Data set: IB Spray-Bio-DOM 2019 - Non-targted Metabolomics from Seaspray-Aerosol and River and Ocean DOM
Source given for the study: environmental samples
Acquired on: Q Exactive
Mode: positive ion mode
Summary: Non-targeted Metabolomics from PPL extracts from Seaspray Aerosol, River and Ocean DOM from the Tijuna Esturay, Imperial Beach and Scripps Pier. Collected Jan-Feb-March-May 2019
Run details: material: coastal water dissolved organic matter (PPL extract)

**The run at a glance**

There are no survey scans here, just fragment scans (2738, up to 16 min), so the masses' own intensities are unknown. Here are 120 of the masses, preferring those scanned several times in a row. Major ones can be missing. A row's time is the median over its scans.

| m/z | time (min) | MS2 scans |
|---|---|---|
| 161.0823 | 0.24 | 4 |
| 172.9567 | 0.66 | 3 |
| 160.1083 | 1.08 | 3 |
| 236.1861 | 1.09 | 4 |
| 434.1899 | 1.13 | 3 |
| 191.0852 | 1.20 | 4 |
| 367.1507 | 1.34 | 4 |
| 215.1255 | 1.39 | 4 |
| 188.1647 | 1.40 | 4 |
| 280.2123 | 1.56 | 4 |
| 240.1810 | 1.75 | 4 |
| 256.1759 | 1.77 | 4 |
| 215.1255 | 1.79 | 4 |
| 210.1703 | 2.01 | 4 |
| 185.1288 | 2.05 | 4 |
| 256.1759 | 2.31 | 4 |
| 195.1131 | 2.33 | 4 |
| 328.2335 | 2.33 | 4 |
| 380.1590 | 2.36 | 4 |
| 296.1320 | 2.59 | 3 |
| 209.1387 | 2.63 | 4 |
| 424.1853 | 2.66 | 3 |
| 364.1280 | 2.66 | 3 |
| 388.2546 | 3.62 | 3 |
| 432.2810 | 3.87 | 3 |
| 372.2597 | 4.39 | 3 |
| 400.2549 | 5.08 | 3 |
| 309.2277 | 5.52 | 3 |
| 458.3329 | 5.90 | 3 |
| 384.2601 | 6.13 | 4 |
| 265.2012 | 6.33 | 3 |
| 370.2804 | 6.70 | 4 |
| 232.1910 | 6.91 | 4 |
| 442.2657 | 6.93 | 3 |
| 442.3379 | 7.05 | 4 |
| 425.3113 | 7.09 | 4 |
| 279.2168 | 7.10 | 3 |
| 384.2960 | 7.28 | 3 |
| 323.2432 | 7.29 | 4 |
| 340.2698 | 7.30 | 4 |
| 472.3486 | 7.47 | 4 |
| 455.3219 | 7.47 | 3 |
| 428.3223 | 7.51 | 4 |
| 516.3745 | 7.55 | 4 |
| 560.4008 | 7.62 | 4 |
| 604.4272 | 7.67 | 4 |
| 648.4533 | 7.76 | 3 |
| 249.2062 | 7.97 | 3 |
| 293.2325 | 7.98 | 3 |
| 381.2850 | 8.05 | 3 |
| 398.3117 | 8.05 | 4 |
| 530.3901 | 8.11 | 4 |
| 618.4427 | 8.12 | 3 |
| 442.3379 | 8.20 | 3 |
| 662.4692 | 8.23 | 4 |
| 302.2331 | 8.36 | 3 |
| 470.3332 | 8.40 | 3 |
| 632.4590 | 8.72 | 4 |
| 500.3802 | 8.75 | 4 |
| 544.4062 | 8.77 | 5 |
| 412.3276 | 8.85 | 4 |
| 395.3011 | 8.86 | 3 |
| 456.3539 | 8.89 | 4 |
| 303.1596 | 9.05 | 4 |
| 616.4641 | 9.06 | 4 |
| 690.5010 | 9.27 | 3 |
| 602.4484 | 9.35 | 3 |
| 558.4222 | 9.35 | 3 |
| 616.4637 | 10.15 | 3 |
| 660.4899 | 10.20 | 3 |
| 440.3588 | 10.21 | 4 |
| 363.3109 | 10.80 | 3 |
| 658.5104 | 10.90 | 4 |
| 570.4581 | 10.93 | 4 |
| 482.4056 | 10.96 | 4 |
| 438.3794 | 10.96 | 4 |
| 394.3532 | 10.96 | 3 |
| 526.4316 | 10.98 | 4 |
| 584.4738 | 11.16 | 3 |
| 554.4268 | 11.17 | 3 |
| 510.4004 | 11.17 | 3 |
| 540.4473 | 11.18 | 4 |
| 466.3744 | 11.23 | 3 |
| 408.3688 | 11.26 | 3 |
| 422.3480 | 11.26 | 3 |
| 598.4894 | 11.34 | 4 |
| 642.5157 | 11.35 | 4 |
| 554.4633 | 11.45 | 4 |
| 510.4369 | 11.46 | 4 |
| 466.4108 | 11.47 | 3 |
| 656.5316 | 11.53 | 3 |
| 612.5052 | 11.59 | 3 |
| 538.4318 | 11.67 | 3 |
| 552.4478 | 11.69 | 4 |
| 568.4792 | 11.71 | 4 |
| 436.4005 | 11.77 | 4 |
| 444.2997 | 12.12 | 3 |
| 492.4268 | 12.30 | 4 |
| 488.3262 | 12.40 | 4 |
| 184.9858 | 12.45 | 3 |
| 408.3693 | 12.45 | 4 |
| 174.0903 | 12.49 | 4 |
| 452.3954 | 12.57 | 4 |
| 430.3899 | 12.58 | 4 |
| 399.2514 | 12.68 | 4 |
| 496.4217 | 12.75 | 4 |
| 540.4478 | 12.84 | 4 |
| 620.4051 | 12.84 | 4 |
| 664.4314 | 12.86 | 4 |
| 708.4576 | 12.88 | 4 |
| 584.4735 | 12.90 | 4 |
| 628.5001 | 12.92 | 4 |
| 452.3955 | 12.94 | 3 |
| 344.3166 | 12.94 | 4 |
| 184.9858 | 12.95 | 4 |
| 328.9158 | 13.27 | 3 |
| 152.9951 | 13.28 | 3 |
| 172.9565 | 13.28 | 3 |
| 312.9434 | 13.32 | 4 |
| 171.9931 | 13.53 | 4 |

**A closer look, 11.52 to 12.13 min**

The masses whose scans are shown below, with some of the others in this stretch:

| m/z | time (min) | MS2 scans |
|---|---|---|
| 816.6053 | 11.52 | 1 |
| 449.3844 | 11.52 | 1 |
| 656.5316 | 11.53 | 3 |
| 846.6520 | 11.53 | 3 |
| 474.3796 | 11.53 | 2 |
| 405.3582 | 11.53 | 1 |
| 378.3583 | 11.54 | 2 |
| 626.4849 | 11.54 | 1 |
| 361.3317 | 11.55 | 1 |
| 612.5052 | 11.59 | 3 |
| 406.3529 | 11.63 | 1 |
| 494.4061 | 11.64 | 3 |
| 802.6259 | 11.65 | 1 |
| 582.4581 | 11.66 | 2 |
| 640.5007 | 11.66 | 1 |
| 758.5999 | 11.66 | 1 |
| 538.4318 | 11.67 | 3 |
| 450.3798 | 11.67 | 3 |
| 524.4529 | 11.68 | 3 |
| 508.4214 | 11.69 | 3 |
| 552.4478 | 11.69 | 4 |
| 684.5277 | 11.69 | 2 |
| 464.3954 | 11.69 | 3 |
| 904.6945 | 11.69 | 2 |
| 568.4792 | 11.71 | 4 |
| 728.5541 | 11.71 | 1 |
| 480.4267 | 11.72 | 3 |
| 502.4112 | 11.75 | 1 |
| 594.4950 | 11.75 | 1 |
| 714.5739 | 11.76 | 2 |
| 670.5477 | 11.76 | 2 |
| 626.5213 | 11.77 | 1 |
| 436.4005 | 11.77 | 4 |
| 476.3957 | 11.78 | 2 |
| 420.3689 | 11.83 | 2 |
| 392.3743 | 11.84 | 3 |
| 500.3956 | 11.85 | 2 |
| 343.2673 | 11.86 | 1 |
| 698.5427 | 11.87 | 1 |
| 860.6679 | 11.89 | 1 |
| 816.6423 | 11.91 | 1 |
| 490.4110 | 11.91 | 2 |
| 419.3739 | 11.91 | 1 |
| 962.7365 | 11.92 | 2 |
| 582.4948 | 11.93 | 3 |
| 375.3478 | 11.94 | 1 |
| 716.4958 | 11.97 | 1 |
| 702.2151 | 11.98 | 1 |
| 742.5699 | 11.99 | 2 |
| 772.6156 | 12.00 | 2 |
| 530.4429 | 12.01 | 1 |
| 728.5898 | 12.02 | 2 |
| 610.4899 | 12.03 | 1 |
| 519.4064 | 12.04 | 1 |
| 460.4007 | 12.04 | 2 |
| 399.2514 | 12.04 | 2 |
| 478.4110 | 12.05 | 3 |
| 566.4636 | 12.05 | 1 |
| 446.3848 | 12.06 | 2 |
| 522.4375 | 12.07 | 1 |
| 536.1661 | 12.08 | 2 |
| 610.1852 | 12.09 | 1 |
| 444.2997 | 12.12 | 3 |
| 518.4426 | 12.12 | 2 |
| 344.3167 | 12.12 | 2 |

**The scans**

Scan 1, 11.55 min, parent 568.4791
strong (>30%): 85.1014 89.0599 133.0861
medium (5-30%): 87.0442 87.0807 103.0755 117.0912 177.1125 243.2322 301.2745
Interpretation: Tentatively CCCCCCCCCCCCCCCCOCCOCCOCCOCCOCCOCCOCCO or a related isomer (C30H62O8, [M+NH4]+). (p = 0.66).
Peak assignments:
85.1014 C6H13+
87.0442 C4H7O2+
87.0807 C5H11O+
103.0755 C5H11O2+
117.0912 C6H13O2+
243.2322 C15H31O2+
301.2745 C18H37O3+

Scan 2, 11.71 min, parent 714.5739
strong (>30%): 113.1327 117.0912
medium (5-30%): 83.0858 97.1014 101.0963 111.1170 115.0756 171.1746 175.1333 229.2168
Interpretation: Likely formula C37H76O11 ([M+NH4]+, ion C37H80NO11+). (p = 0.90). Class: Organooxygen compounds.
Peak assignments:
83.0858 C6H11+
97.1014 C7H13+
101.0963 C6H13O+
111.1170 C8H15+
113.1327 C8H17+
115.0756 C6H11O2+
117.0912 C6H13O2+
171.1746 C11H23O+
175.1333 C9H19O3+
229.2168 C14H29O2+

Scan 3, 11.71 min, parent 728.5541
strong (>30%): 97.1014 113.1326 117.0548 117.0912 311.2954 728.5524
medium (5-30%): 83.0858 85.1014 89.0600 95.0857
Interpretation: Likely formula C37H74O12 ([M+NH4]+, ion C37H78NO12+). A better scan would help confirm this. (p = 0.79).
Peak assignments:
83.0858 C6H11+
85.1014 C6H13+
89.0600 C4H9O2+
95.0857 C7H11+
97.1014 C7H13+
113.1326 C8H17+
117.0548 C5H9O3+
117.0912 C6H13O2+
311.2954 C20H39O2+
728.5524 precursor

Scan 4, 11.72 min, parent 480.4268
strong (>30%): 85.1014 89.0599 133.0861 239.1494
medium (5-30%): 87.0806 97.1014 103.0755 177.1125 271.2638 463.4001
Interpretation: Tentatively 2-[2-[2-[2-(2-hexadecoxyethoxy)ethoxy]ethoxy]ethoxy]ethanol, CCCCCCCCCCCCCCCCOCCOCCOCCOCCOCCO or a related isomer (C26H54O6, [M+NH4]+). (p = 0.52). Class: Organooxygen compounds.
Peak assignments:
85.1014 C6H13+
87.0806 C5H11O+
97.1014 C7H13+
103.0755 C5H11O2+
239.1494 C10H23O6+
463.4001 C26H55O6+ (NH3 lost)
Candidates for C26H54O6 [M+NH4]+, with the chance of each:
2-[2-[2-[2-(2-hexadecoxyethoxy)ethoxy]ethoxy]ethoxy]ethanol, CCCCCCCCCCCCCCCCOCCOCCOCCOCCOCCO (34%)
not listed (66%)

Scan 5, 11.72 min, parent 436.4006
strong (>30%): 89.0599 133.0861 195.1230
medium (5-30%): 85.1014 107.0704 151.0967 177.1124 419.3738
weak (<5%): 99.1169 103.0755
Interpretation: [M+NH4]+ of C24H50O5; probably 2-[2-[2-(2-hexadecoxyethoxy)ethoxy]ethoxy]ethanol, CCCCCCCCCCCCCCCCOCCOCCOCCOCCO or a near isomer. (p = 0.72).
Peak assignments:
85.1014 C6H13+
103.0755 C5H11O2+
107.0704 C4H11O3+
151.0967 C6H15O4+
195.1230 C8H19O5+
419.3738 C24H51O5+ (NH3 lost)

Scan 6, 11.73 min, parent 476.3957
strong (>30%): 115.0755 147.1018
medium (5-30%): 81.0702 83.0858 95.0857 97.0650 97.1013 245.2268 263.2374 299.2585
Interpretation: Likely formula C26H50O6 ([M+NH4]+, ion C26H54NO6+). (p = 0.95). Class: Fatty Acyls.
Peak assignments:
81.0702 C6H9+
83.0858 C6H11+
95.0857 C7H11+
97.0650 C6H9O+
97.1013 C7H13+
115.0755 C6H11O2+
147.1018 C7H15O3+
245.2268 C18H29+
299.2585 C18H35O3+

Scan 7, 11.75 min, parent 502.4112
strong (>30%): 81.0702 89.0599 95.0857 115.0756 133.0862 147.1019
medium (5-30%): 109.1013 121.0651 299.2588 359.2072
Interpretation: Best ion formula, uncertain: C28H56NO6+. (p = 0.56).
Peak assignments:
81.0702 C6H9+
95.0857 C7H11+
109.1013 C8H13+
115.0756 C6H11O2+
121.0651 C8H9O+
147.1019 C7H15O3+
299.2588 C18H35O3+

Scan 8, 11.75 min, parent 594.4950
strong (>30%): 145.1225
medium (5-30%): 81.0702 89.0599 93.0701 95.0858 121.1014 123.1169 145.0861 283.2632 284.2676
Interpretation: Ranked ion formulas (unconfirmed): C32H68NO8+ 0.81. If right, neutral C32H64O8, [M+NH4]+. Under C32H68NO8+: fragment formulas: 283.2632 C18H35O2+, 145.1225 C8H17O2+, 145.0861 C7H13O3+, 123.1169 C9H15+, 121.1014 C9H13+, 95.0858 C7H11+, 93.0701 C7H9+, 81.0702 C6H9+. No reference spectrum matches.

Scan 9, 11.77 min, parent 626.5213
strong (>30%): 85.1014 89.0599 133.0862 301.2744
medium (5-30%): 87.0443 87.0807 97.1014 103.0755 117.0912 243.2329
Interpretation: Likely formula C33H68O9 ([M+NH4]+, ion C33H72NO9+). (p = 0.98). Class: Organooxygen compounds.
Peak assignments:
85.1014 C6H13+
87.0443 C4H7O2+
87.0807 C5H11O+
97.1014 C7H13+
103.0755 C5H11O2+
117.0912 C6H13O2+
243.2329 C15H31O2+
301.2744 C18H37O3+
Candidates for C33H68O9 [M+NH4]+, with the chance of each:
CCCCCCCCCCCCOCC(C)OCC(C)OCC(C)OCC(C)OCC(C)OCCOCCOCCO (14%)
not listed (86%)

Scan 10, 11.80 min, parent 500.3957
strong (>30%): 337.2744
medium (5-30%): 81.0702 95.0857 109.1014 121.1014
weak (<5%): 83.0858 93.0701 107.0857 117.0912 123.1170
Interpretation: Best ion formula, uncertain: C28H54NO6+. (p = 0.53).
Peak assignments:
81.0702 C6H9+
83.0858 C6H11+
93.0701 C7H9+
95.0857 C7H11+
107.0857 C8H11+
109.1014 C8H13+
117.0912 C6H13O2+
121.1014 C9H13+
123.1170 C9H15+
337.2744 C21H37O3+

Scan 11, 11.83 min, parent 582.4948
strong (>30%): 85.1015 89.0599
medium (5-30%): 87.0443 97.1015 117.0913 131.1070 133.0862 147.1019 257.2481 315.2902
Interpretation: Tentatively CCCCCCCCCCCCCCCCOCCOCCOCCOCCOCCOCCOCCOC or a related isomer (C31H64O8, [M+NH4]+). (p = 0.51).
Peak assignments:
85.1015 C6H13+
87.0443 C4H7O2+
97.1015 C7H13+
117.0913 C6H13O2+
131.1070 C7H15O2+
147.1019 C7H15O3+
257.2481 C16H33O2+
315.2902 C19H39O3+
Candidates for C31H64O8 [M+NH4]+, with the chance of each:
CCCCCCCCCCCCCCCCOCCOCCOCCOCCOCCOCCOCCOC (30%)
not listed (70%)

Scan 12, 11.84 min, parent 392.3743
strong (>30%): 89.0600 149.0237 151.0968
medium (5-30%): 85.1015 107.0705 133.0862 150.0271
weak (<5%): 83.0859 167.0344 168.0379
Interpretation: [M+NH4]+ of C22H46O4; probably 2-[2-(2-hexadecoxyethoxy)ethoxy]ethanol, CCCCCCCCCCCCCCCCOCCOCCOCCO or a near isomer. (p = 0.72).
Peak assignments:
85.1015 C6H13+
107.0705 C4H11O3+
151.0968 C6H15O4+

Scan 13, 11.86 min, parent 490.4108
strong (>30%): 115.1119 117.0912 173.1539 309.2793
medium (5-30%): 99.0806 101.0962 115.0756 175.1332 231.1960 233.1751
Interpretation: Ion formula C27H56NO6+; adduct and structure open. Another ion of the same compound would help confirm this. (p = 0.91).
Peak assignments:
99.0806 C6H11O+
101.0962 C6H13O+
115.0756 C6H11O2+
115.1119 C7H15O+
117.0912 C6H13O2+
173.1539 C10H21O2+
175.1332 C9H19O3+
231.1960 C13H27O3+
233.1751 C12H25O4+

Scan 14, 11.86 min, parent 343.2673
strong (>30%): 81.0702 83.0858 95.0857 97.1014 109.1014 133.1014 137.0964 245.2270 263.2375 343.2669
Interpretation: Best ion formula, uncertain: C20H39O2S+. (p = 0.56).
Peak assignments:
81.0702 C6H9+
83.0858 C6H11+
95.0857 C7H11+
97.1014 C7H13+
109.1014 C8H13+
137.0964 C9H13O+
245.2270 C18H29+
263.2375 C18H31O+
343.2669 precursor

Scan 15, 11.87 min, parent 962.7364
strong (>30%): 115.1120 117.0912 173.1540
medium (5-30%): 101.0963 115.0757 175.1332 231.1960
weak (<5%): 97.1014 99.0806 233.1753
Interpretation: Best ion formula, uncertain: C49H104NO16+. (p = 0.50).
Peak assignments:
97.1014 C7H13+
101.0963 C6H13O+
115.0757 C6H11O2+
115.1120 C7H15O+
117.0912 C6H13O2+
173.1540 C10H21O2+
175.1332 C9H19O3+
231.1960 C13H27O3+
233.1753 C12H25O4+
Candidates for C49H100O16 [M+NH4]+, with the chance of each:
CCCCOCC(C)OCC(C)OCC(C)OCC(C)OCC(C)OCC(C)OCC(C)OCC(C)OCC(C)OCC(C)OCC(C)OCC(C)OCC(C)OCC(C)OCC(C)O (in silico) (13%)
not listed (87%)

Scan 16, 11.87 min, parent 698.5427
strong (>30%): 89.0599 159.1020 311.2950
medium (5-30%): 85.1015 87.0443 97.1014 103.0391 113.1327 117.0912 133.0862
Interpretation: Likely formula C36H72O11 ([M+NH4]+, ion C36H76NO11+). (p = 0.74).
Peak assignments:
85.1015 C6H13+
87.0443 C4H7O2+
89.0599 C4H9O2+
97.1014 C7H13+
103.0391 C4H7O3+
113.1327 C8H17+
117.0912 C6H13O2+
159.1020 C8H15O3+
311.2950 C20H39O2+
Candidates for C36H72O11 [M+NH4]+, with the chance of each:
CCCCCCCCCCCCCCCCCC(=O)OCCOCCOCCOCCOCCOCCOCCOCCOCCO (38%)
not listed (62%)

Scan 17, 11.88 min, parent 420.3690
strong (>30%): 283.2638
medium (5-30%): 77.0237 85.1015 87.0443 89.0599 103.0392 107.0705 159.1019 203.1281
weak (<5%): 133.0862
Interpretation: Likely formula C23H46O5 ([M+NH4]+, ion C23H50NO5+). Much of the strong signal is not assigned to this ion.

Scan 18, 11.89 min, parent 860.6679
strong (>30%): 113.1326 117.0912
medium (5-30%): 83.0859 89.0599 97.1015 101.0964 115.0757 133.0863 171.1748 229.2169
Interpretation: By mass alone: 171.1748 C11H23O+, 117.0912 C6H13O2+, 115.0757 C6H11O2+, 113.1326 C8H17+, 101.0964 C6H13O+, 97.1015 C7H13+, 89.0599 C4H9O2+, 83.0859 C6H11+. Commonly read as 89.0599 (polyethylene glycol unit), though other structures fit. No formula scored well. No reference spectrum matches.

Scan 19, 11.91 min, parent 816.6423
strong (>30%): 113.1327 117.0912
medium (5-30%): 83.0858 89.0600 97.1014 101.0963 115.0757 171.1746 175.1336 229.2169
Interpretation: Likely formula C42H86O13 ([M+NH4]+, ion C42H90NO13+). (p = 0.78). Class: Organooxygen compounds.
Peak assignments:
83.0858 C6H11+
89.0600 C4H9O2+
97.1014 C7H13+
101.0963 C6H13O+
113.1327 C8H17+
115.0757 C6H11O2+
117.0912 C6H13O2+
171.1746 C11H23O+
175.1336 C9H19O3+
229.2169 C14H29O2+
Candidates for C42H86O13 [M+NH4]+, with the chance of each:
CCCCCCCCOCC(C)OCC(C)OCC(C)OCC(C)OCC(C)OCC(C)OCC(C)OCC(C)OCC(C)OCC(C)OCCOCCO (in silico) (10%)
not listed (90%)

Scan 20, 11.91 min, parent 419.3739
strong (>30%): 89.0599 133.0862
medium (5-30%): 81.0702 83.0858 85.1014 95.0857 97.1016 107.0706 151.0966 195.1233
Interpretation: [M+H]+ of C24H50O5; probably 2-[2-[2-(2-hexadecoxyethoxy)ethoxy]ethoxy]ethanol, CCCCCCCCCCCCCCCCOCCOCCOCCOCCO or a near isomer. (p = 0.74). Class: Organooxygen compounds.
Peak assignments:
81.0702 C6H9+
83.0858 C6H11+
85.1014 C6H13+
95.0857 C7H11+
97.1016 C7H13+
107.0706 C4H11O3+
151.0966 C6H15O4+
195.1233 C8H19O5+

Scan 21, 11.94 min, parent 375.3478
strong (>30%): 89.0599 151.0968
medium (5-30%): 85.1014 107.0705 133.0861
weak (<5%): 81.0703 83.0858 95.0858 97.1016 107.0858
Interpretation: Likely formula C22H46O4 ([M+H]+, ion C22H47O4+). (p = 0.99).
Peak assignments:
85.1014 C6H13+
107.0705 C4H11O3+
151.0968 C6H15O4+
Candidates for C22H46O4 [M+H]+, with the chance of each:
2-[2-(2-hexadecoxyethoxy)ethoxy]ethanol, CCCCCCCCCCCCCCCCOCCOCCOCCO (46%)
not listed (54%)

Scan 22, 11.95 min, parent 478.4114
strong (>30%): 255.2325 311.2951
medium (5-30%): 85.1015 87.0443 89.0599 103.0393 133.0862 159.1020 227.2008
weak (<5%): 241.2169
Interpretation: Best ion formula, uncertain: C26H56NO6+. (p = 0.57).
Peak assignments:
85.1015 C6H13+
87.0443 C4H7O2+
103.0393 C4H7O3+
159.1020 C8H15O3+
227.2008 C14H27O2+
241.2169 C15H29O2+
255.2325 C16H31O2+
Candidates for C26H52O6 [M+NH4]+, with the chance of each:
2-[2-[2-(2-hydroxyethoxy)ethoxy]ethoxy]ethyl octadecanoate, CCCCCCCCCCCCCCCCCC(=O)OCCOCCOCCOCCO (38%)
not listed (62%)

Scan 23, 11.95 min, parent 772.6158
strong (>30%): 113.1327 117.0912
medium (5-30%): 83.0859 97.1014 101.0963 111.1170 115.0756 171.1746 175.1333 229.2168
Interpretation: Likely formula C40H82O12 ([M+NH4]+, ion C40H86NO12+). (p = 0.79). Class: Organooxygen compounds.
Peak assignments:
83.0859 C6H11+
97.1014 C7H13+
101.0963 C6H13O+
111.1170 C8H15+
113.1327 C8H17+
115.0756 C6H11O2+
117.0912 C6H13O2+
171.1746 C11H23O+
175.1333 C9H19O3+
229.2168 C14H29O2+

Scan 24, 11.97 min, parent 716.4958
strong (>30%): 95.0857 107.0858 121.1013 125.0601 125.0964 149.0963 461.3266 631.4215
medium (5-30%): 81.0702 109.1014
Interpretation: Tentatively CCC1(C2OC(C3OC(CO)(OC)C(C)CC3C)CC2C)CCC(C2(C)CCC3(CC(O)C(C)C(C(C)C(OC)C(C)C(=O)OC)O3)O2)O1 or a related isomer (C38H66O11, [M+NH4]+). (p = 0.52).
Peak assignments:
81.0702 C6H9+
95.0857 C7H11+
107.0858 C8H11+
109.1014 C8H13+
121.1013 C9H13+
125.0601 C7H9O2+
125.0964 C8H13O+
149.0963 C10H13O+
631.4215 C37H59O8+
Candidates for C38H66O11 [M+NH4]+, with the chance of each:
CCC1(C2OC(C3OC(CO)(OC)C(C)CC3C)CC2C)CCC(C2(C)CCC3(CC(O)C(C)C(C(C)C(OC)C(C)C(=O)OC)O3)O2)O1 (11%)
CCOC(=O)C(C)C(OC)C(C)C1OC2(CCC(C)(C3CCC(CC)(C4OC(C5OC(O)(CO)C(C)CC5C)CC4C)O3)O2)CC(O)C1C (in silico) (3%)
not listed (86%)

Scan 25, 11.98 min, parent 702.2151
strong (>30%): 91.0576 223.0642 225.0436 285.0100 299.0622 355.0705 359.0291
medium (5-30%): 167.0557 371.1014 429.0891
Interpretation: Likely siloxane background ion. (p = 0.95)

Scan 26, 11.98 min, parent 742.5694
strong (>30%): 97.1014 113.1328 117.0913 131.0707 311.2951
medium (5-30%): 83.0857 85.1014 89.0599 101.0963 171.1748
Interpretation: By mass alone: 171.1748 C11H23O+, 131.0707 C6H11O3+, 117.0913 C6H13O2+, 113.1328 C8H17+, 101.0963 C6H13O+, 97.1014 C7H13+, 89.0599 C4H9O2+, 85.1014 C6H13+, 83.0857 C6H11+. Commonly read as 89.0599 (polyethylene glycol unit), though other structures fit. Ranked ion formulas (unconfirmed): C38H80NO12+ 0.23. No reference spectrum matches.

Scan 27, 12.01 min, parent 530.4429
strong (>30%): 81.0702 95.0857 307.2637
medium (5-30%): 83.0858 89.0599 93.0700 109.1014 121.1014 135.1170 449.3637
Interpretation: Likely formula C30H56O6 ([M+NH4]+, ion C30H60NO6+). (p = 0.97).
Peak assignments:
81.0702 C6H9+
83.0858 C6H11+
93.0700 C7H9+
95.0857 C7H11+
109.1014 C8H13+
121.1014 C9H13+
135.1170 C10H15+
449.3637 C28H49O4+

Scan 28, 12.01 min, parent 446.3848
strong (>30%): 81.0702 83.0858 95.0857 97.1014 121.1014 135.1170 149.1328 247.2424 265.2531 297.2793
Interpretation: Ranked ion formulas (unconfirmed): C25H52NO5+ 0.69. If right, neutral C25H48O5, [M+NH4]+. Under C25H52NO5+: assigned product ions: 297.2793 C19H37O2+, 149.1328 C11H17+, 135.1170 C10H15+, 121.1014 C9H13+, 97.1014 C7H13+, 95.0857 C7H11+, 83.0858 C6H11+, 81.0702 C6H9+. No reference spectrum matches.

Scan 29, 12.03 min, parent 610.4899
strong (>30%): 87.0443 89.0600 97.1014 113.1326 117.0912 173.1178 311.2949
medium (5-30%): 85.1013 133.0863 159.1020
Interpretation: Likely formula C32H64O9 ([M+NH4]+, ion C32H68NO9+). A better scan would help confirm this. (p = 0.78).
Peak assignments:
85.1013 C6H13+
87.0443 C4H7O2+
97.1014 C7H13+
113.1326 C8H17+
117.0912 C6H13O2+
159.1020 C8H15O3+
173.1178 C9H17O3+
311.2949 C20H39O2+
Candidates for C32H64O9 [M+NH4]+, with the chance of each:
CCCCCCCCCCCCCCCCCC(=O)OCCOCCOCCOCCOCCOCCOCCO (33%)
not listed (67%)

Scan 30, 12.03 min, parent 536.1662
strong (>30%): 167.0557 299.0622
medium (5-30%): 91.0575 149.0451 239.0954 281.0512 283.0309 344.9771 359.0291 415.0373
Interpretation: Likely siloxane background ion. (p = 0.95)

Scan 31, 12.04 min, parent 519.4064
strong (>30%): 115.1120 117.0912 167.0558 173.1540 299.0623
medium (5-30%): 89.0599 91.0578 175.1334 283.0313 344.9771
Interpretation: Likely siloxane background ion. A better scan would help confirm this. (p = 0.93)

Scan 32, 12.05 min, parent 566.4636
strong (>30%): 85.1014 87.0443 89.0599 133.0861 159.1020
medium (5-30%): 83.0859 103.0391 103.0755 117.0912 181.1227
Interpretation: Best ion formula, uncertain: C30H64NO8+. (p = 0.56).
Peak assignments:
83.0859 C6H11+
85.1014 C6H13+
87.0443 C4H7O2+
103.0391 C4H7O3+
103.0755 C5H11O2+
117.0912 C6H13O2+
159.1020 C8H15O3+
181.1227 C11H17O2+

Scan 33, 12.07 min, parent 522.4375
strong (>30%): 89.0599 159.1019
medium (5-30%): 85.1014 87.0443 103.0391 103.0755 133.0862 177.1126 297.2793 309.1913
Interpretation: Best ion formula, uncertain: C28H60NO7+. A better scan would help confirm this. (p = 0.74).
Peak assignments:
85.1014 C6H13+
87.0443 C4H7O2+
103.0391 C4H7O3+
103.0755 C5H11O2+
159.1019 C8H15O3+
309.1913 C14H29O7+

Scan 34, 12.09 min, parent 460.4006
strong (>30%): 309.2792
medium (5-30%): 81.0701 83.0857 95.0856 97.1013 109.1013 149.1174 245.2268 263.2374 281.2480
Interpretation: Best ion formula, uncertain: C26H54NO5+. Another ion of the same compound would help confirm this. Much of the strong signal is not assigned to this ion.

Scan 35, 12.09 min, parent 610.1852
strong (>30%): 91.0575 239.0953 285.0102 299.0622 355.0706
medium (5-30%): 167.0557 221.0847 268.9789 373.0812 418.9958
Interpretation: Likely siloxane background ion. (p = 0.95)

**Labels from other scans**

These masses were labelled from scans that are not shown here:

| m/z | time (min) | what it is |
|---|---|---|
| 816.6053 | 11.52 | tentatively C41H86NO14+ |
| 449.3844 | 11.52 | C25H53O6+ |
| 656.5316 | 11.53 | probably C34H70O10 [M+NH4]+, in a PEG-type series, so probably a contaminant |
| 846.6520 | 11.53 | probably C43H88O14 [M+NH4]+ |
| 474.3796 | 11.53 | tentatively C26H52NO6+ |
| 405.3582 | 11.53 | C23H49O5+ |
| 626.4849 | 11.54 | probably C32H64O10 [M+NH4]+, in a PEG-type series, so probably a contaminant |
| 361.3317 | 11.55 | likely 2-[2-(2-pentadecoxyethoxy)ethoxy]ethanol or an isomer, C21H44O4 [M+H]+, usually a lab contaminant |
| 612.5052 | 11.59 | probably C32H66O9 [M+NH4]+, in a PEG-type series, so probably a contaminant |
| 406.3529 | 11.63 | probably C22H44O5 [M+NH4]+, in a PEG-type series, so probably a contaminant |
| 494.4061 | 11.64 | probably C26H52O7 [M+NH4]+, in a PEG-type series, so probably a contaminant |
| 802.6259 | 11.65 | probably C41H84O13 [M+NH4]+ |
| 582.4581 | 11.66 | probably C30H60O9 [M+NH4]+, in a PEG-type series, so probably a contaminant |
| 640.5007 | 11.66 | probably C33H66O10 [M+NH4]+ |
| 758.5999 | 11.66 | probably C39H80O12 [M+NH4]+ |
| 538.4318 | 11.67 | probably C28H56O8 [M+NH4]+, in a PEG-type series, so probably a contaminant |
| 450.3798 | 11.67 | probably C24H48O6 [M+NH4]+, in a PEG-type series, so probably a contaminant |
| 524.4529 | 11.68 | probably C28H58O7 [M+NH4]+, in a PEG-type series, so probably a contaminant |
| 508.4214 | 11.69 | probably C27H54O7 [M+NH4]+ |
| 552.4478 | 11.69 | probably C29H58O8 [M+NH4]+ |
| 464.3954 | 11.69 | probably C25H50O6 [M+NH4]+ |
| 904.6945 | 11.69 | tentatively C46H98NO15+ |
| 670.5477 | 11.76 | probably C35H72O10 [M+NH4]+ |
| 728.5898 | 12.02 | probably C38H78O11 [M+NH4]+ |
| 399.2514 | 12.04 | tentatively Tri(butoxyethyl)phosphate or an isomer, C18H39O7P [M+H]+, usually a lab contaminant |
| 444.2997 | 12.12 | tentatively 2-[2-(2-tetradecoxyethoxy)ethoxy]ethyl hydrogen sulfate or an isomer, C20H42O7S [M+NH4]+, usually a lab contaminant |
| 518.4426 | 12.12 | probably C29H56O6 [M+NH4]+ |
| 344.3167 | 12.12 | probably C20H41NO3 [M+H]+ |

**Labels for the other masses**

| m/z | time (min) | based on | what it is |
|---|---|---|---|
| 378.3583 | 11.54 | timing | probably [M+NH4]+ of the molecule that gives 361.3317 (likely 2-[2-(2-pentadecoxyethoxy)ethoxy]ethanol or an isomer), usually a lab contaminant |
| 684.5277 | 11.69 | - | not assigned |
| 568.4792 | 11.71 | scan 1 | tentatively CCCCCCCCCCCCCCCCOCCOCCOCCOCCOCCOCCOCCO or an isomer, C30H62O8 [M+NH4]+, usually a lab contaminant |
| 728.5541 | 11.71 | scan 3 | probably C37H74O12 [M+NH4]+ |
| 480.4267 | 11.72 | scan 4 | tentatively 2-[2-[2-[2-(2-hexadecoxyethoxy)ethoxy]ethoxy]ethoxy]ethanol or an isomer, C26H54O6 [M+NH4]+, usually a lab contaminant |
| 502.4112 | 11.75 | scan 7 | tentatively C28H56NO6+ |
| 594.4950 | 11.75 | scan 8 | not assigned |
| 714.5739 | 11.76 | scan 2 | probably C37H76O11 [M+NH4]+ |
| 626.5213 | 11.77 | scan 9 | probably C33H68O9 [M+NH4]+ |
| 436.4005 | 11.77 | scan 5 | likely 2-[2-[2-(2-hexadecoxyethoxy)ethoxy]ethoxy]ethanol or an isomer, C24H50O5 [M+NH4]+, usually a lab contaminant |
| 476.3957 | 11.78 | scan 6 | probably C26H50O6 [M+NH4]+ |
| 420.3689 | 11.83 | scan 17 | probably C23H46O5 [M+NH4]+ (the spectrum may be mixed) |
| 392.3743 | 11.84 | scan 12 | likely 2-[2-(2-hexadecoxyethoxy)ethoxy]ethanol or an isomer, C22H46O4 [M+NH4]+, usually a lab contaminant |
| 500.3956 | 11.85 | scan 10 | tentatively C28H54NO6+ |
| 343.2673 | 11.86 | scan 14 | tentatively C20H39O2S+ |
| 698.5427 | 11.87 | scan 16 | probably C36H72O11 [M+NH4]+ |
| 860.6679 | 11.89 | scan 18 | not assigned |
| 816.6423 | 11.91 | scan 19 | probably C42H86O13 [M+NH4]+ |
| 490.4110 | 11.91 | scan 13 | probably C27H56NO6+ |
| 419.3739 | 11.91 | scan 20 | likely 2-[2-[2-(2-hexadecoxyethoxy)ethoxy]ethoxy]ethanol or an isomer, C24H50O5 [M+H]+, usually a lab contaminant |
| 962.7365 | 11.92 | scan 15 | tentatively C49H104NO16+ |
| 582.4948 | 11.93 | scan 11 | tentatively CCCCCCCCCCCCCCCCOCCOCCOCCOCCOCCOCCOCCOC or an isomer, C31H64O8 [M+NH4]+, usually a lab contaminant |
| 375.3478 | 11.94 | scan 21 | probably C22H46O4 [M+H]+ |
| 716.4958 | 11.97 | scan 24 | tentatively CCC1(C2OC(C3OC(CO)(OC)C(C)CC3C)CC2C)CCC(C2(C)CCC3(CC(O)C(C)C(C(C)C(OC)C(C)C(=O)OC)O3)O2)O1 or an isomer, C38H66O11 [M+NH4]+ |
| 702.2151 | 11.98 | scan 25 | probably a siloxane background ion |
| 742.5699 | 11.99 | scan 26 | not assigned |
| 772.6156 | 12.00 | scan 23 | probably C40H82O12 [M+NH4]+ |
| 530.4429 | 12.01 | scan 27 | probably C30H56O6 [M+NH4]+ |
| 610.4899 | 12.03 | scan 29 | probably C32H64O9 [M+NH4]+, in a PEG-type series, so probably a contaminant |
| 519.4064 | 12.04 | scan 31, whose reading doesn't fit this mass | not assigned |
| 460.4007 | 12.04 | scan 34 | tentatively C26H54NO5+ (the spectrum may be mixed) |
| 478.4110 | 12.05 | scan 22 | tentatively C26H56NO6+, in a PEG-type series, so probably a contaminant |
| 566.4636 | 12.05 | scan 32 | tentatively C30H64NO8+, in a PEG-type series, so probably a contaminant |
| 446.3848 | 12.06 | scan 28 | not assigned |
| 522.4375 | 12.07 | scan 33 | tentatively C28H60NO7+, in a PEG-type series, so probably a contaminant |
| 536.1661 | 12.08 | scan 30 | probably a siloxane background ion |
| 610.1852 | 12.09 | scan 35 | probably a siloxane background ion |

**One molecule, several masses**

- At 11.55 min, 2 masses probably come from one molecule, likely 2-[2-(2-pentadecoxyethoxy)ethoxy]ethanol or an isomer (C21H44O4), usually a lab contaminant: 361.3317 [M+H]+ and 378.3583 [M+NH4]+.